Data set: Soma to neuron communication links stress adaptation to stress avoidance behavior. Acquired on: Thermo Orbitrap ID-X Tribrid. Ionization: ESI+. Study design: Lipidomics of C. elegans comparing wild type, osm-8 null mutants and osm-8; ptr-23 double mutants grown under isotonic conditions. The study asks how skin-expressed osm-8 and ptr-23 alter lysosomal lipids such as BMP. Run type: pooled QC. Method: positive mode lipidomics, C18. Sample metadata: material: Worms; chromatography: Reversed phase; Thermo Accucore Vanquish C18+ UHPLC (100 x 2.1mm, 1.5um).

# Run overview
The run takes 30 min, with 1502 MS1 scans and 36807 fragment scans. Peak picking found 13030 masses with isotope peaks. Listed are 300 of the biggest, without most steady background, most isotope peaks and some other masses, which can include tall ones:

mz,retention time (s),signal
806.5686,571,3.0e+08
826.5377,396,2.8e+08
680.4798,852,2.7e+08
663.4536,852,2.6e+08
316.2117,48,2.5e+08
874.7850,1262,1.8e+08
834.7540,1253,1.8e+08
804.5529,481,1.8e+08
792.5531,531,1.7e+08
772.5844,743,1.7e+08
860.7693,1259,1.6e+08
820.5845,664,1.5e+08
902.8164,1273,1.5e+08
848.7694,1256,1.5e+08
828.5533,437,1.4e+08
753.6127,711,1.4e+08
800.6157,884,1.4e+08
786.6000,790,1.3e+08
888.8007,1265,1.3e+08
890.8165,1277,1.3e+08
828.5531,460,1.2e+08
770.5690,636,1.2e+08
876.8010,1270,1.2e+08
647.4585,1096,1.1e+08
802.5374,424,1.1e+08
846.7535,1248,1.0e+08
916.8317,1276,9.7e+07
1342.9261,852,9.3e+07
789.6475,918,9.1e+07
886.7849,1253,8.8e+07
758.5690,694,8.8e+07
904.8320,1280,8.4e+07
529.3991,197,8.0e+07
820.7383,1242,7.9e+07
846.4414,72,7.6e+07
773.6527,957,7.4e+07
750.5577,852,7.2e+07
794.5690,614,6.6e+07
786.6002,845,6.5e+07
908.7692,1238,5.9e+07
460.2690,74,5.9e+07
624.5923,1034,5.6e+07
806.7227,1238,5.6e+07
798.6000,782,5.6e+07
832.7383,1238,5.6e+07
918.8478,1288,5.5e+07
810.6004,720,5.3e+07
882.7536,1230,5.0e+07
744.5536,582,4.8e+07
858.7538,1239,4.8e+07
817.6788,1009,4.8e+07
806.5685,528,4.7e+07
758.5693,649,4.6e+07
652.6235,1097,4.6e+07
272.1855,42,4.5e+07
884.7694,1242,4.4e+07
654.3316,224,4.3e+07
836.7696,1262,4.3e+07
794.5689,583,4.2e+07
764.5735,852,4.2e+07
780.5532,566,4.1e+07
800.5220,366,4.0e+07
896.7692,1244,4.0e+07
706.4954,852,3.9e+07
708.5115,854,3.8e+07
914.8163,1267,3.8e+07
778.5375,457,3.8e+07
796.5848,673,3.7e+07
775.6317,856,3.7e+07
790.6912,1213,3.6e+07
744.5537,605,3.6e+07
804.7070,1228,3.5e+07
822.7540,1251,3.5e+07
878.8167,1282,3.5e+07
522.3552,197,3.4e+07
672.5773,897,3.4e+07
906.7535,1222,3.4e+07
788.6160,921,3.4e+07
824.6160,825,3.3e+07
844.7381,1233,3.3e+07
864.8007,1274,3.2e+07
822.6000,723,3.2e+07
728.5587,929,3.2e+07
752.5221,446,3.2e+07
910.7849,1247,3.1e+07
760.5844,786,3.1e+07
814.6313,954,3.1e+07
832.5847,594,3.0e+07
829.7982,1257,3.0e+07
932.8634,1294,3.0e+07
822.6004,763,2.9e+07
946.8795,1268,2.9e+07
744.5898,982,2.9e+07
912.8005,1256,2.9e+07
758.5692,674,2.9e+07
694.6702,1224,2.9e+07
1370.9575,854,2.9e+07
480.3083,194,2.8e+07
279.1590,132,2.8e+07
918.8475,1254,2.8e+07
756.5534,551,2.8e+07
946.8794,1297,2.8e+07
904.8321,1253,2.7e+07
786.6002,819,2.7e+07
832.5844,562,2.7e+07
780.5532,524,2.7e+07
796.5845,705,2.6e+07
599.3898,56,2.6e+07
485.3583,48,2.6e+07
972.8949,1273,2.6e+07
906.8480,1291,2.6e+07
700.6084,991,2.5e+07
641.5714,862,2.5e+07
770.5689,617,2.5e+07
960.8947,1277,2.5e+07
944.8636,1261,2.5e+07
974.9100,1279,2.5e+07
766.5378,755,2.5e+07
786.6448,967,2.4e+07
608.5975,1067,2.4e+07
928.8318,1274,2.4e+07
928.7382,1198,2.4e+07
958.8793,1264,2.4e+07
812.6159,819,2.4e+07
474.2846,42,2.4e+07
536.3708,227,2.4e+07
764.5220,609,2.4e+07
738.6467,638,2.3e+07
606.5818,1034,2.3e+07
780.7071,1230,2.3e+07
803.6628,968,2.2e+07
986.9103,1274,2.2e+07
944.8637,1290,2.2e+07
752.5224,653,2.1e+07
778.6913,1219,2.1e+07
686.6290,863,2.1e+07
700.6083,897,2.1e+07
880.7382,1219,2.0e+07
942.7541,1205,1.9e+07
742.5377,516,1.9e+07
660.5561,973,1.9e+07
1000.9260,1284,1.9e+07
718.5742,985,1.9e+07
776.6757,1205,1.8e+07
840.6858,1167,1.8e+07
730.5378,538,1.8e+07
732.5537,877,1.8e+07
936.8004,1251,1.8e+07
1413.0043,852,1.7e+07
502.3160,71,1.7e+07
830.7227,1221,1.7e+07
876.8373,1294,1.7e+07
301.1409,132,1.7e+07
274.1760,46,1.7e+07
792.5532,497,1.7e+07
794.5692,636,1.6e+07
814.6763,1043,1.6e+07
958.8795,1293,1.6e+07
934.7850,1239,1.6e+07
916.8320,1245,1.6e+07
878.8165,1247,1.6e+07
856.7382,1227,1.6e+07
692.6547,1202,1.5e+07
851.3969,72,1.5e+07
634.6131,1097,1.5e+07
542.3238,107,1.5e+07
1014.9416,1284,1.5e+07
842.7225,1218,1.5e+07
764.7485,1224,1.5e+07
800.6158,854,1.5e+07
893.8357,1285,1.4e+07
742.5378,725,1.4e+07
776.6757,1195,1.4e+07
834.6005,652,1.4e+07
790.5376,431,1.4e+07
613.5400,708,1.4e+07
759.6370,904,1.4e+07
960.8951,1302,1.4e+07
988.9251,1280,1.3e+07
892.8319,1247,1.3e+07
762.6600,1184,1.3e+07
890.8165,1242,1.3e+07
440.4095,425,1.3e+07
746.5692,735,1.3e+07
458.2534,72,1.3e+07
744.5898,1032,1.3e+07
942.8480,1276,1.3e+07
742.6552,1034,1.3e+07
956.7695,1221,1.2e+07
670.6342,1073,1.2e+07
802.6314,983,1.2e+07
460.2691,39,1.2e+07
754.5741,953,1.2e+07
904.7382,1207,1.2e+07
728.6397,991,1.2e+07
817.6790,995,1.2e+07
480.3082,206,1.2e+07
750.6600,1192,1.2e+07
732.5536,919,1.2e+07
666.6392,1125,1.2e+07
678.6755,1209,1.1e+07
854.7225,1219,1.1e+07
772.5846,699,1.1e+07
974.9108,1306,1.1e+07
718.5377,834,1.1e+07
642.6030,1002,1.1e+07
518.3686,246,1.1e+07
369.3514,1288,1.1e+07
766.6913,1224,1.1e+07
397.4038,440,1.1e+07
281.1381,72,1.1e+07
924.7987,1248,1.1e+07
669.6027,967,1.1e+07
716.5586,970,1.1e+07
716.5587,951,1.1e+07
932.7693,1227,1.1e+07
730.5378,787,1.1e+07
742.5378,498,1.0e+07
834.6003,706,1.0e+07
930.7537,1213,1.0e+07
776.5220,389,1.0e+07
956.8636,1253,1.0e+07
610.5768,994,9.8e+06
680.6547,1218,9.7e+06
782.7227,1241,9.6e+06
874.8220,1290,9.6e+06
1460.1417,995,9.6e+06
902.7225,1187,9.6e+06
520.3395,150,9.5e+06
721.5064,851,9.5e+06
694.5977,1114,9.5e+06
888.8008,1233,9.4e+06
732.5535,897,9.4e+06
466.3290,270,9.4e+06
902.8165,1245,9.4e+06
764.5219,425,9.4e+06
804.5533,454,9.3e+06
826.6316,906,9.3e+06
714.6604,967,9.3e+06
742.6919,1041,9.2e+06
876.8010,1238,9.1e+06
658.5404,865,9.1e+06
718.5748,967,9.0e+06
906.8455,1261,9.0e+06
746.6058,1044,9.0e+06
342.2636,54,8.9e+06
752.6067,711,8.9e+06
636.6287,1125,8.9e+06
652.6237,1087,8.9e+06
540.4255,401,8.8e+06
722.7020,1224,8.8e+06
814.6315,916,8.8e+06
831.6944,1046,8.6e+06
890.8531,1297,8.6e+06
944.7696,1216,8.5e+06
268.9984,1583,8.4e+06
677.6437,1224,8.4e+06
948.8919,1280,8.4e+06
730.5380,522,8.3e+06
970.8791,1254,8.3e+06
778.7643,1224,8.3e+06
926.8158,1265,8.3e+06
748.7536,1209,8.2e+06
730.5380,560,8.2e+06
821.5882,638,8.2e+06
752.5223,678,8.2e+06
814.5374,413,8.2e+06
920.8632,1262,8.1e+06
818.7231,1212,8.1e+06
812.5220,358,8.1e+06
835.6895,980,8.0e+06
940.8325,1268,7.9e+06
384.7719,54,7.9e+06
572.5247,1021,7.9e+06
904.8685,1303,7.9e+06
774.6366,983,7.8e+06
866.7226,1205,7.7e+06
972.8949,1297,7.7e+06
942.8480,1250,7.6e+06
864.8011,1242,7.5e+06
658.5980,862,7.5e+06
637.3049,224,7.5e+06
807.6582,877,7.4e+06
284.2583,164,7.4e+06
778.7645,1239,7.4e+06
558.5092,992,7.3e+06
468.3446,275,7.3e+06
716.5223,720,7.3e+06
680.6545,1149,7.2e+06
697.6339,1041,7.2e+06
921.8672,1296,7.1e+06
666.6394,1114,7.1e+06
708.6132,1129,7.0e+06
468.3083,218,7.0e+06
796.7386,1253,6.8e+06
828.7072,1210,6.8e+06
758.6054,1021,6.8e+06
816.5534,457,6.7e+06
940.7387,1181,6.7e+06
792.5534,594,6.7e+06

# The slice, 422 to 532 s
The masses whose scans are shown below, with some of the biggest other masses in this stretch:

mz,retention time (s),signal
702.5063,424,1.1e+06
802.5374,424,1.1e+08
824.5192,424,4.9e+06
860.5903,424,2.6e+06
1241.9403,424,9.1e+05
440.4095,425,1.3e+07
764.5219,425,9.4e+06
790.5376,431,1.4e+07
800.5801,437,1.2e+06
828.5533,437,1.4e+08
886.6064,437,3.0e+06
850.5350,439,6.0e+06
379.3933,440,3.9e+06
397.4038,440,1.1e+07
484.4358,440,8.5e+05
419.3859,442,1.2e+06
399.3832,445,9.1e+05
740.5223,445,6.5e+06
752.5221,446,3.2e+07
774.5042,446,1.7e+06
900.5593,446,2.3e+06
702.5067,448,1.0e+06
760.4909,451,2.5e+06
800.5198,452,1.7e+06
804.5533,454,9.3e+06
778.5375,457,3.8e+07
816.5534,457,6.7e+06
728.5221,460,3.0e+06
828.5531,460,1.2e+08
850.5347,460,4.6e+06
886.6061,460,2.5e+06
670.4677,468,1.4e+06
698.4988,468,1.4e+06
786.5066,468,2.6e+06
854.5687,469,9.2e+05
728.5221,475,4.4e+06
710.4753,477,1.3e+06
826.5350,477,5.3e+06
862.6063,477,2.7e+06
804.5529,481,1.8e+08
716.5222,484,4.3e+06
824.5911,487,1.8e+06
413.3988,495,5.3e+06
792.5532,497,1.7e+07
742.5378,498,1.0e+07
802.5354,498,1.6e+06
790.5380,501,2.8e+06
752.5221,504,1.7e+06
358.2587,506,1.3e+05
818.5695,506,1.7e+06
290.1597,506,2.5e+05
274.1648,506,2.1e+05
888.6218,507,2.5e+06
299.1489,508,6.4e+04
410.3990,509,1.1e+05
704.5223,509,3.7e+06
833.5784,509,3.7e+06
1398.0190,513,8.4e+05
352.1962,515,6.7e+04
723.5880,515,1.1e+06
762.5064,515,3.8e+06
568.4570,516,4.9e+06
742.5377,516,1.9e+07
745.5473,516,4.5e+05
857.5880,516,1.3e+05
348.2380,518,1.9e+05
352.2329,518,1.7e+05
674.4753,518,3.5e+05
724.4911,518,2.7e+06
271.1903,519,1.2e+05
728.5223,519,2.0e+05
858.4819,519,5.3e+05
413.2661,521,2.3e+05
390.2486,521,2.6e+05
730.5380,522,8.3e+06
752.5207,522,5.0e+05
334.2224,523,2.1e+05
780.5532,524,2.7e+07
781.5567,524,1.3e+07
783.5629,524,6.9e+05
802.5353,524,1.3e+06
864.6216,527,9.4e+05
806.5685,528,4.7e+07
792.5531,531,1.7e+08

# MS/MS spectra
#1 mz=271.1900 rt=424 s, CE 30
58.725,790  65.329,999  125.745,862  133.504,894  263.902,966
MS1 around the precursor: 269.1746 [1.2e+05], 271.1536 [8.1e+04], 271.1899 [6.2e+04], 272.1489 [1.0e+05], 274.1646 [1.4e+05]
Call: Tentative composition C15H27O4+. This ion alone may not settle the call. Much of the strong signal is not assigned to this ion. The spectrum may be mixed.

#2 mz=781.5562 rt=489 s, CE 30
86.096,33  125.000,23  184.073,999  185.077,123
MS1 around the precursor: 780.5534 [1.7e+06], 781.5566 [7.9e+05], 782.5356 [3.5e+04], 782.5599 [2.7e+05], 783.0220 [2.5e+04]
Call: Lipid PC 36:5 (C44H78NO8P, [M+H]+); chains and positions are not fixed. The selected precursor is its M+1 isotope peak.

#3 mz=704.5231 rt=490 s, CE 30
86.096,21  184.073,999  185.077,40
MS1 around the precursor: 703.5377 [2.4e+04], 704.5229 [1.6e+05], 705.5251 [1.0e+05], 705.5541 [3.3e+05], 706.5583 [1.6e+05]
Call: Lipid: PC 30:1 (C38H74NO8P, [M+H]+).

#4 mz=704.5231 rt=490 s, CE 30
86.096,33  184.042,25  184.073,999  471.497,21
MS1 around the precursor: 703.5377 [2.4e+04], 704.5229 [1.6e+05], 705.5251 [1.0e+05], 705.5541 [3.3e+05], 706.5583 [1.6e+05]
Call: Lipid: PC 30:1 (C38H74NO8P, [M+H]+). Only the total of carbons and double bonds is known.

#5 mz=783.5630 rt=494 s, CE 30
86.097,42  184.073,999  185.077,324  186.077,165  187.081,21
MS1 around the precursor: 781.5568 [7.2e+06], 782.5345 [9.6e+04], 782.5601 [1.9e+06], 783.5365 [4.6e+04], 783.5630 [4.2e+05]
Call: Tentative composition C43H80N2O8P+.

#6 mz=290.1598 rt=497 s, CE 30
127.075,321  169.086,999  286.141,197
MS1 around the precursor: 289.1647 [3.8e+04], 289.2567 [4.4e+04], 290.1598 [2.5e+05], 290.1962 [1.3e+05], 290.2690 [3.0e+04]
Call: Ion formula C13H24NO6+; adduct and structure open.

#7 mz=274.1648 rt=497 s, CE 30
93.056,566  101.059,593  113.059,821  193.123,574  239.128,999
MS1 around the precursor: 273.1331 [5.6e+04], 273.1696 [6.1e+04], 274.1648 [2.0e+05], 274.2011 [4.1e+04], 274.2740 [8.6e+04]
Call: Likely formula C13H20O5 ([M+NH4]+, ion C13H24NO5+).

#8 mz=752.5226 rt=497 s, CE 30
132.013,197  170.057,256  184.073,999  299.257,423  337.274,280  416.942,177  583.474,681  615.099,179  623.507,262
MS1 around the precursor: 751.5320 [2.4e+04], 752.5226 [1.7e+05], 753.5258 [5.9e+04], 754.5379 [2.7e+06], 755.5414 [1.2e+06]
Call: phosphatidylcholine; PC 34:5; C42H74NO8P; [M+H]+.

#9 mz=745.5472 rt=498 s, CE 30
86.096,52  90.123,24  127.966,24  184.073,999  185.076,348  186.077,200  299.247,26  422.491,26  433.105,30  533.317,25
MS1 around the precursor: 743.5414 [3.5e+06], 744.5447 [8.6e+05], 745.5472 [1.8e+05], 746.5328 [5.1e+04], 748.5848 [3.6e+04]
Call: Tentative composition C40H78N2O8P+. This ion alone may not settle the call.

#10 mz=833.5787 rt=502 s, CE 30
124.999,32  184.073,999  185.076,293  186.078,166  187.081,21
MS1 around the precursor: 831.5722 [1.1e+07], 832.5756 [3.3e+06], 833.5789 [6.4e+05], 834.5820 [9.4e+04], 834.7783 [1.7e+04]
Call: Tentative composition C47H82N2O8P+. This ion alone may not settle the call.

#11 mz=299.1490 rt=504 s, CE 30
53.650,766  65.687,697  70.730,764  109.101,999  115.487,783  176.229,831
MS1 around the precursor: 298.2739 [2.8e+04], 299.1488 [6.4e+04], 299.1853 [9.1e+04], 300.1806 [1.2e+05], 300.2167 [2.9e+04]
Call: Tentative composition C15H23O6+. This ion alone may not settle the call. Much of the strong signal is not assigned to this ion. The spectrum may be mixed.

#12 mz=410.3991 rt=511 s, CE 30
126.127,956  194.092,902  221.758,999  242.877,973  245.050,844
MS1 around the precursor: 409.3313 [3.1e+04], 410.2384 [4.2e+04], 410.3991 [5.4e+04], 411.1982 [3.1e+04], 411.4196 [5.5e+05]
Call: Ion formula C26H52NO2+; adduct and structure open. A better scan would help confirm this. Much of the strong signal is not assigned to this ion. The spectrum may be mixed.

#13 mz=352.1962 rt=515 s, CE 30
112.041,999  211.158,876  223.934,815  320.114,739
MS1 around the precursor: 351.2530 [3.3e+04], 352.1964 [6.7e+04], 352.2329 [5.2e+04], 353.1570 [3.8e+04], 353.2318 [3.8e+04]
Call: Tentative composition C15H30NO8+. This ion alone may not settle the call. Much of the strong signal is not assigned to this ion.

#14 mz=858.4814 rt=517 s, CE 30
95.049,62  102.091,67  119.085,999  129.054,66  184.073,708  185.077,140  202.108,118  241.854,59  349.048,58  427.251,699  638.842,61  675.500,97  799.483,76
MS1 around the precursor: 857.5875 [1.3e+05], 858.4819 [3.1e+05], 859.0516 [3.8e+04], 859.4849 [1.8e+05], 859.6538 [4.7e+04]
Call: Fragments with one fitting formula: 119.085 C9H11+, 102.091 C5H12NO+, 95.049 C6H7O+. Formula: undetermined. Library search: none.

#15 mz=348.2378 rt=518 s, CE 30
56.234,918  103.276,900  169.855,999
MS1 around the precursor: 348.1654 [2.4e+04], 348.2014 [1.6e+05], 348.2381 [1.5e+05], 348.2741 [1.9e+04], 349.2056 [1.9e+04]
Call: Tentative composition C17H34NO6+. This ion alone may not settle the call. Much of the strong signal is not assigned to this ion. The spectrum may be mixed.

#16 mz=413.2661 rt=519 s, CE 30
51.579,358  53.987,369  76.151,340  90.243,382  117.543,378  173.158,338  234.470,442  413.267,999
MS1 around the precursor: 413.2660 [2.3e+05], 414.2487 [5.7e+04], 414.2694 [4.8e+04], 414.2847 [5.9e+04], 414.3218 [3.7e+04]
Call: Tentative composition C24H38NaO4+. A better scan would help confirm this. Much of the strong signal is not assigned to this ion.

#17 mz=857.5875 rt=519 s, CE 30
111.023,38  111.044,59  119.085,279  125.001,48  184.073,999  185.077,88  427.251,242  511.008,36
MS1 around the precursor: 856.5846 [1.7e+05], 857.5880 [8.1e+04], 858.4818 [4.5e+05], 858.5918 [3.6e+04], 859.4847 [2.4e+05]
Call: Lipid PC 42:9 (C50H82NO8P, [M+H]+); chains and positions are not fixed. The selected precursor is its M+1 isotope peak.

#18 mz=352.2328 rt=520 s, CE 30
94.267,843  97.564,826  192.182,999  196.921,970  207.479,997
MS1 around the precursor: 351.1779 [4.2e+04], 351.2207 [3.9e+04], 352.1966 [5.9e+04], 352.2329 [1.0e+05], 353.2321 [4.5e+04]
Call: Ion formula C16H34NO7+; adduct and structure open. This ion alone may not settle the call. Much of the strong signal is not assigned to this ion.

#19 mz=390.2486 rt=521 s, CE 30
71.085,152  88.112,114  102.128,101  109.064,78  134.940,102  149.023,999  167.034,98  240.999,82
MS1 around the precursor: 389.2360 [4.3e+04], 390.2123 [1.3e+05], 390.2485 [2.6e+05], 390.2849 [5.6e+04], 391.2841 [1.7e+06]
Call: Fragments with one fitting formula: 102.128 C6H16N+, 88.112 C5H14N+, 71.085 C5H11+. Formula: undetermined. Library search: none.

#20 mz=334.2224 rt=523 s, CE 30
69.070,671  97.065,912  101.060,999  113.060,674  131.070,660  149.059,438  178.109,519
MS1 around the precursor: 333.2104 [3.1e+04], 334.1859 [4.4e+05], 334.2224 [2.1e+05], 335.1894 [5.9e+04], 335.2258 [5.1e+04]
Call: Ion formula C16H32NO6+; adduct and structure open.

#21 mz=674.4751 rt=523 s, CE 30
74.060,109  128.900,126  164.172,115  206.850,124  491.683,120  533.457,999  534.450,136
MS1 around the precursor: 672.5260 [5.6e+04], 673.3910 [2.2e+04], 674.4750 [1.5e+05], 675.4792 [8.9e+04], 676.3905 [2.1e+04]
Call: PE 31:2, C36H68NO8P, [M+H]+; phosphatidylethanolamine by its class-specific fragments.

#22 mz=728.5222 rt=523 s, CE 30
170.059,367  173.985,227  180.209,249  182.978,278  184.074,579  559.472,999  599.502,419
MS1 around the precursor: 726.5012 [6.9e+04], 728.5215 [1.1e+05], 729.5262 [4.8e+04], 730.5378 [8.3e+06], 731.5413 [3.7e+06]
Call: Level 3: PC 32:3 | C40H74NO8P | [M+H]+. Sum composition; the individual chains are not resolved.

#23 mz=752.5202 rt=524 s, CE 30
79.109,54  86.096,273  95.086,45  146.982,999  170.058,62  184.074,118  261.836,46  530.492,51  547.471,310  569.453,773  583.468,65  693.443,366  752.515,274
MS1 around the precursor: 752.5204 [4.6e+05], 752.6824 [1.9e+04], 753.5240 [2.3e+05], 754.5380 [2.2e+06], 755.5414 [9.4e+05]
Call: Likely formula C40H76NO8P ([M+Na]+, ion C40H76NNaO8P+). Class: Glycerophospholipids.

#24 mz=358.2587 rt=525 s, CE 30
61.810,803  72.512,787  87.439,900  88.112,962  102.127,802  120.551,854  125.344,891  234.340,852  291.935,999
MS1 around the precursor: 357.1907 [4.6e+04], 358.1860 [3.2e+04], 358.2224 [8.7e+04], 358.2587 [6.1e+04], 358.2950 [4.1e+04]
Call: Tentative composition C19H36NO5+. This ion alone may not settle the call. Much of the strong signal is not assigned to this ion. The spectrum may be mixed.

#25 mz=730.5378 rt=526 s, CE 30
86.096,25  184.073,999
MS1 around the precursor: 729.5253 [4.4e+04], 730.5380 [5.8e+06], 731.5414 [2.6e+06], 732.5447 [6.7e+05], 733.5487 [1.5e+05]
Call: Ion formula C40H77NO8P+; adduct and structure open. Class: Glycerophospholipids.

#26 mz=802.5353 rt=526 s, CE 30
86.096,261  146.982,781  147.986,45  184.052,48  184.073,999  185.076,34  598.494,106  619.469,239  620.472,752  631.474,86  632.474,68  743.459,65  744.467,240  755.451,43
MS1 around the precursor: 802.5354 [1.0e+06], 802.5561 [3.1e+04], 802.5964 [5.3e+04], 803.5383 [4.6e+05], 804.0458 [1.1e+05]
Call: Ion formula C44H78NNaO8P+; adduct and structure open. Class: Glycerophospholipids.

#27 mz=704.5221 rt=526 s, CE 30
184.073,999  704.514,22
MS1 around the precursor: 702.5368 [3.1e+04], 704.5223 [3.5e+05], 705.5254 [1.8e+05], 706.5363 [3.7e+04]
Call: phosphatidylcholine; PC 30:1; C38H74NO8P; [M+H]+.

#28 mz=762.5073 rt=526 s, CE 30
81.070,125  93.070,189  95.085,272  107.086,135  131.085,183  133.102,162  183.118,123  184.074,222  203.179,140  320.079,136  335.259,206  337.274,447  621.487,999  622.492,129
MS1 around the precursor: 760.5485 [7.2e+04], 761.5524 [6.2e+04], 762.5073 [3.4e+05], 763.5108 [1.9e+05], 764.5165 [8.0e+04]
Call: Ion formula C43H73NO8P+; adduct and structure open.

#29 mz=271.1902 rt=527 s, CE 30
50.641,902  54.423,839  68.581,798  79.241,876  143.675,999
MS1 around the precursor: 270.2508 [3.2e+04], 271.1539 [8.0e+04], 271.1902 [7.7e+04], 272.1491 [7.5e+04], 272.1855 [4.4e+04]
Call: Tentative composition C15H27O4+. This ion alone may not settle the call. Much of the strong signal is not assigned to this ion. The spectrum may be mixed.

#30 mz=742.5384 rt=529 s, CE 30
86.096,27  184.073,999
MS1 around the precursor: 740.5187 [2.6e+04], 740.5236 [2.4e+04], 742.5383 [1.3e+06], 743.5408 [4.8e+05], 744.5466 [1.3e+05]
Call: Likely formula C41H76NO8P ([M+H]+, ion C41H77NO8P+).

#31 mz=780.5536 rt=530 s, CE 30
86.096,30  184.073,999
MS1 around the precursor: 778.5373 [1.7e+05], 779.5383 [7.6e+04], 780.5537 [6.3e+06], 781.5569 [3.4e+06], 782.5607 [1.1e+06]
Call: Likely formula C44H78NO8P ([M+H]+, ion C44H79NO8P+). Class: Glycerophospholipids.

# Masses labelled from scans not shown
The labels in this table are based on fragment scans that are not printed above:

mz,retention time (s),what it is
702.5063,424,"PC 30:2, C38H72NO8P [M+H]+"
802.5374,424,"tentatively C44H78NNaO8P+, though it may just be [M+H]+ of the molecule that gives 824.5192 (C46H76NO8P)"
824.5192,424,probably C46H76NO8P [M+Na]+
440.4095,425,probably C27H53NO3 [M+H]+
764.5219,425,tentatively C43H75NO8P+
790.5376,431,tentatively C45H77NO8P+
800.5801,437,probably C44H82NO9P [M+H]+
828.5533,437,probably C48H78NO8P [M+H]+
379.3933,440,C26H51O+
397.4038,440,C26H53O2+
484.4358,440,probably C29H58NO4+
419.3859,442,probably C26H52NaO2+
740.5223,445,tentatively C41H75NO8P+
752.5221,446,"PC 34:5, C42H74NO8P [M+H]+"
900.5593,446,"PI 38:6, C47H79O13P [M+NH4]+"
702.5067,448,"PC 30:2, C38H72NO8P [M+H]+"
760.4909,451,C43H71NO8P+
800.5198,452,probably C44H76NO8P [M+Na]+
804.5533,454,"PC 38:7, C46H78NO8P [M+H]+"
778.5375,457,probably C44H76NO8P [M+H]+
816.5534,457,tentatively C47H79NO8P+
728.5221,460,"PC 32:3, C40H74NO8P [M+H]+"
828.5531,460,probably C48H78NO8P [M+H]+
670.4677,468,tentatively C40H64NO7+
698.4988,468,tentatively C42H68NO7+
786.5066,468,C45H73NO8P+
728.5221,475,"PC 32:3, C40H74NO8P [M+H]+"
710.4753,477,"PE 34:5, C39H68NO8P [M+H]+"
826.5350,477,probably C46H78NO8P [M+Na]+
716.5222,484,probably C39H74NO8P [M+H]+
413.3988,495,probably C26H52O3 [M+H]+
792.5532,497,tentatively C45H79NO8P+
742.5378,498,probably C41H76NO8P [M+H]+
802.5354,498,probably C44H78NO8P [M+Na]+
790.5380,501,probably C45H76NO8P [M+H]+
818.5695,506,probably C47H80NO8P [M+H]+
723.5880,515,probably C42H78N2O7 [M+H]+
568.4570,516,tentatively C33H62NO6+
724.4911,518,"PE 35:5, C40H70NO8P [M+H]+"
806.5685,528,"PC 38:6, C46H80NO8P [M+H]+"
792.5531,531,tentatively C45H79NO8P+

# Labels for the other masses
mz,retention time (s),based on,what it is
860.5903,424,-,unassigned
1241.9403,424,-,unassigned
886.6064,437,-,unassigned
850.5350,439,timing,probably [M+Na]+ of the molecule that gives 828.5533 (C48H78NO8P)
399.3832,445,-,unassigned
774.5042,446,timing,probably [M+Na]+ of the molecule that gives 752.5221 (PC 34:5)
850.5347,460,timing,probably [M+Na]+ of the molecule that gives 828.5531 (C48H78NO8P)
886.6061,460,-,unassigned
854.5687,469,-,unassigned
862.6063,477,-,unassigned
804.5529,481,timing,probably [M+H]+ of the molecule that gives 826.5350 (C46H78NO8P)
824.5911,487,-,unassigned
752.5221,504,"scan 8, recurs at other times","PC 34:5, C42H74NO8P [M+H]+ (perhaps background, or a peak's tail)"
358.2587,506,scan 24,tentatively C19H36NO5+ (the spectrum may be mixed)
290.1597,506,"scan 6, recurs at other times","C13H24NO6+ (perhaps background, or a peak's tail)"
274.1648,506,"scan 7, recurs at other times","probably C13H20O5 [M+NH4]+ (perhaps background, or a peak's tail)"
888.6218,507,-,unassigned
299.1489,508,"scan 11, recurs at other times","tentatively C15H23O6+ (the spectrum may be mixed) (perhaps background, or a peak's tail)"
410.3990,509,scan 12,probably C26H52NO2+ (the spectrum may be mixed)
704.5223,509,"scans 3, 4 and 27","PC 30:1, C38H74NO8P [M+H]+"
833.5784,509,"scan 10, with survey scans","probably an isotope peak of 830.5688, and not the ion that its scan alone suggests"
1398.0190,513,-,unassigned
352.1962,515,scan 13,tentatively C15H30NO8+ (the spectrum may be mixed)
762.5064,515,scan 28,C43H73NO8P+
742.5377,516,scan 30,probably C41H76NO8P [M+H]+
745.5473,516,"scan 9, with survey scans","probably an isotope peak of 742.5377, and not the ion that its scan alone suggests"
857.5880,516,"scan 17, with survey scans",probably an isotope peak of 856.5850
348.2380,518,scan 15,tentatively C17H34NO6+ (the spectrum may be mixed)
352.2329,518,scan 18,probably C16H34NO7+ (the spectrum may be mixed)
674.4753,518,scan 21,"PE 31:2, C36H68NO8P [M+H]+"
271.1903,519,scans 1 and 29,tentatively C15H27O4+ (the spectrum may be mixed)
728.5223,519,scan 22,"PC 32:3, C40H74NO8P [M+H]+"
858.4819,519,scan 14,unassigned
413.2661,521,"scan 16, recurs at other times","tentatively C24H38NaO4+ (the spectrum may be mixed) (perhaps background, or a peak's tail)"
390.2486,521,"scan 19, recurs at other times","unassigned (perhaps background, or a peak's tail)"
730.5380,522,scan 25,C40H77NO8P+
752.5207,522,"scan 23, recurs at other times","probably C40H76NO8P [M+Na]+ (perhaps background, or a peak's tail)"
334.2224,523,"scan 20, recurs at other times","C16H32NO6+ (perhaps background, or a peak's tail)"
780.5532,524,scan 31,probably C44H78NO8P [M+H]+
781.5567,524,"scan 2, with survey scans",probably an isotope peak of 780.5532
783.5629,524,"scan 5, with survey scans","probably an isotope peak of 780.5532, and not the ion that its scan alone suggests"
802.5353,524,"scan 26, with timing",probably [M+Na]+ of the molecule that gives 780.5532 (C44H78NO8P)
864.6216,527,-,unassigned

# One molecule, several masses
- At 437 s, 2 masses probably come from one molecule, C48H78NO8P: 828.5533 [M+H]+ and 850.5350 [M+Na]+.
- At 446 s, 2 masses probably come from one molecule, PC 34:5 (C42H74NO8P): 752.5221 [M+H]+ and 774.5042 [M+Na]+.
- At 460 s, 2 masses probably come from one molecule, C48H78NO8P: 828.5531 [M+H]+ and 850.5347 [M+Na]+.
- At 477 s, 2 masses probably come from one molecule, C46H78NO8P: 826.5350 [M+Na]+ and 804.5529 [M+H]+.
- At 524 s, 2 masses probably come from one molecule, C44H78NO8P: 780.5532 [M+H]+ and 802.5353 [M+Na]+.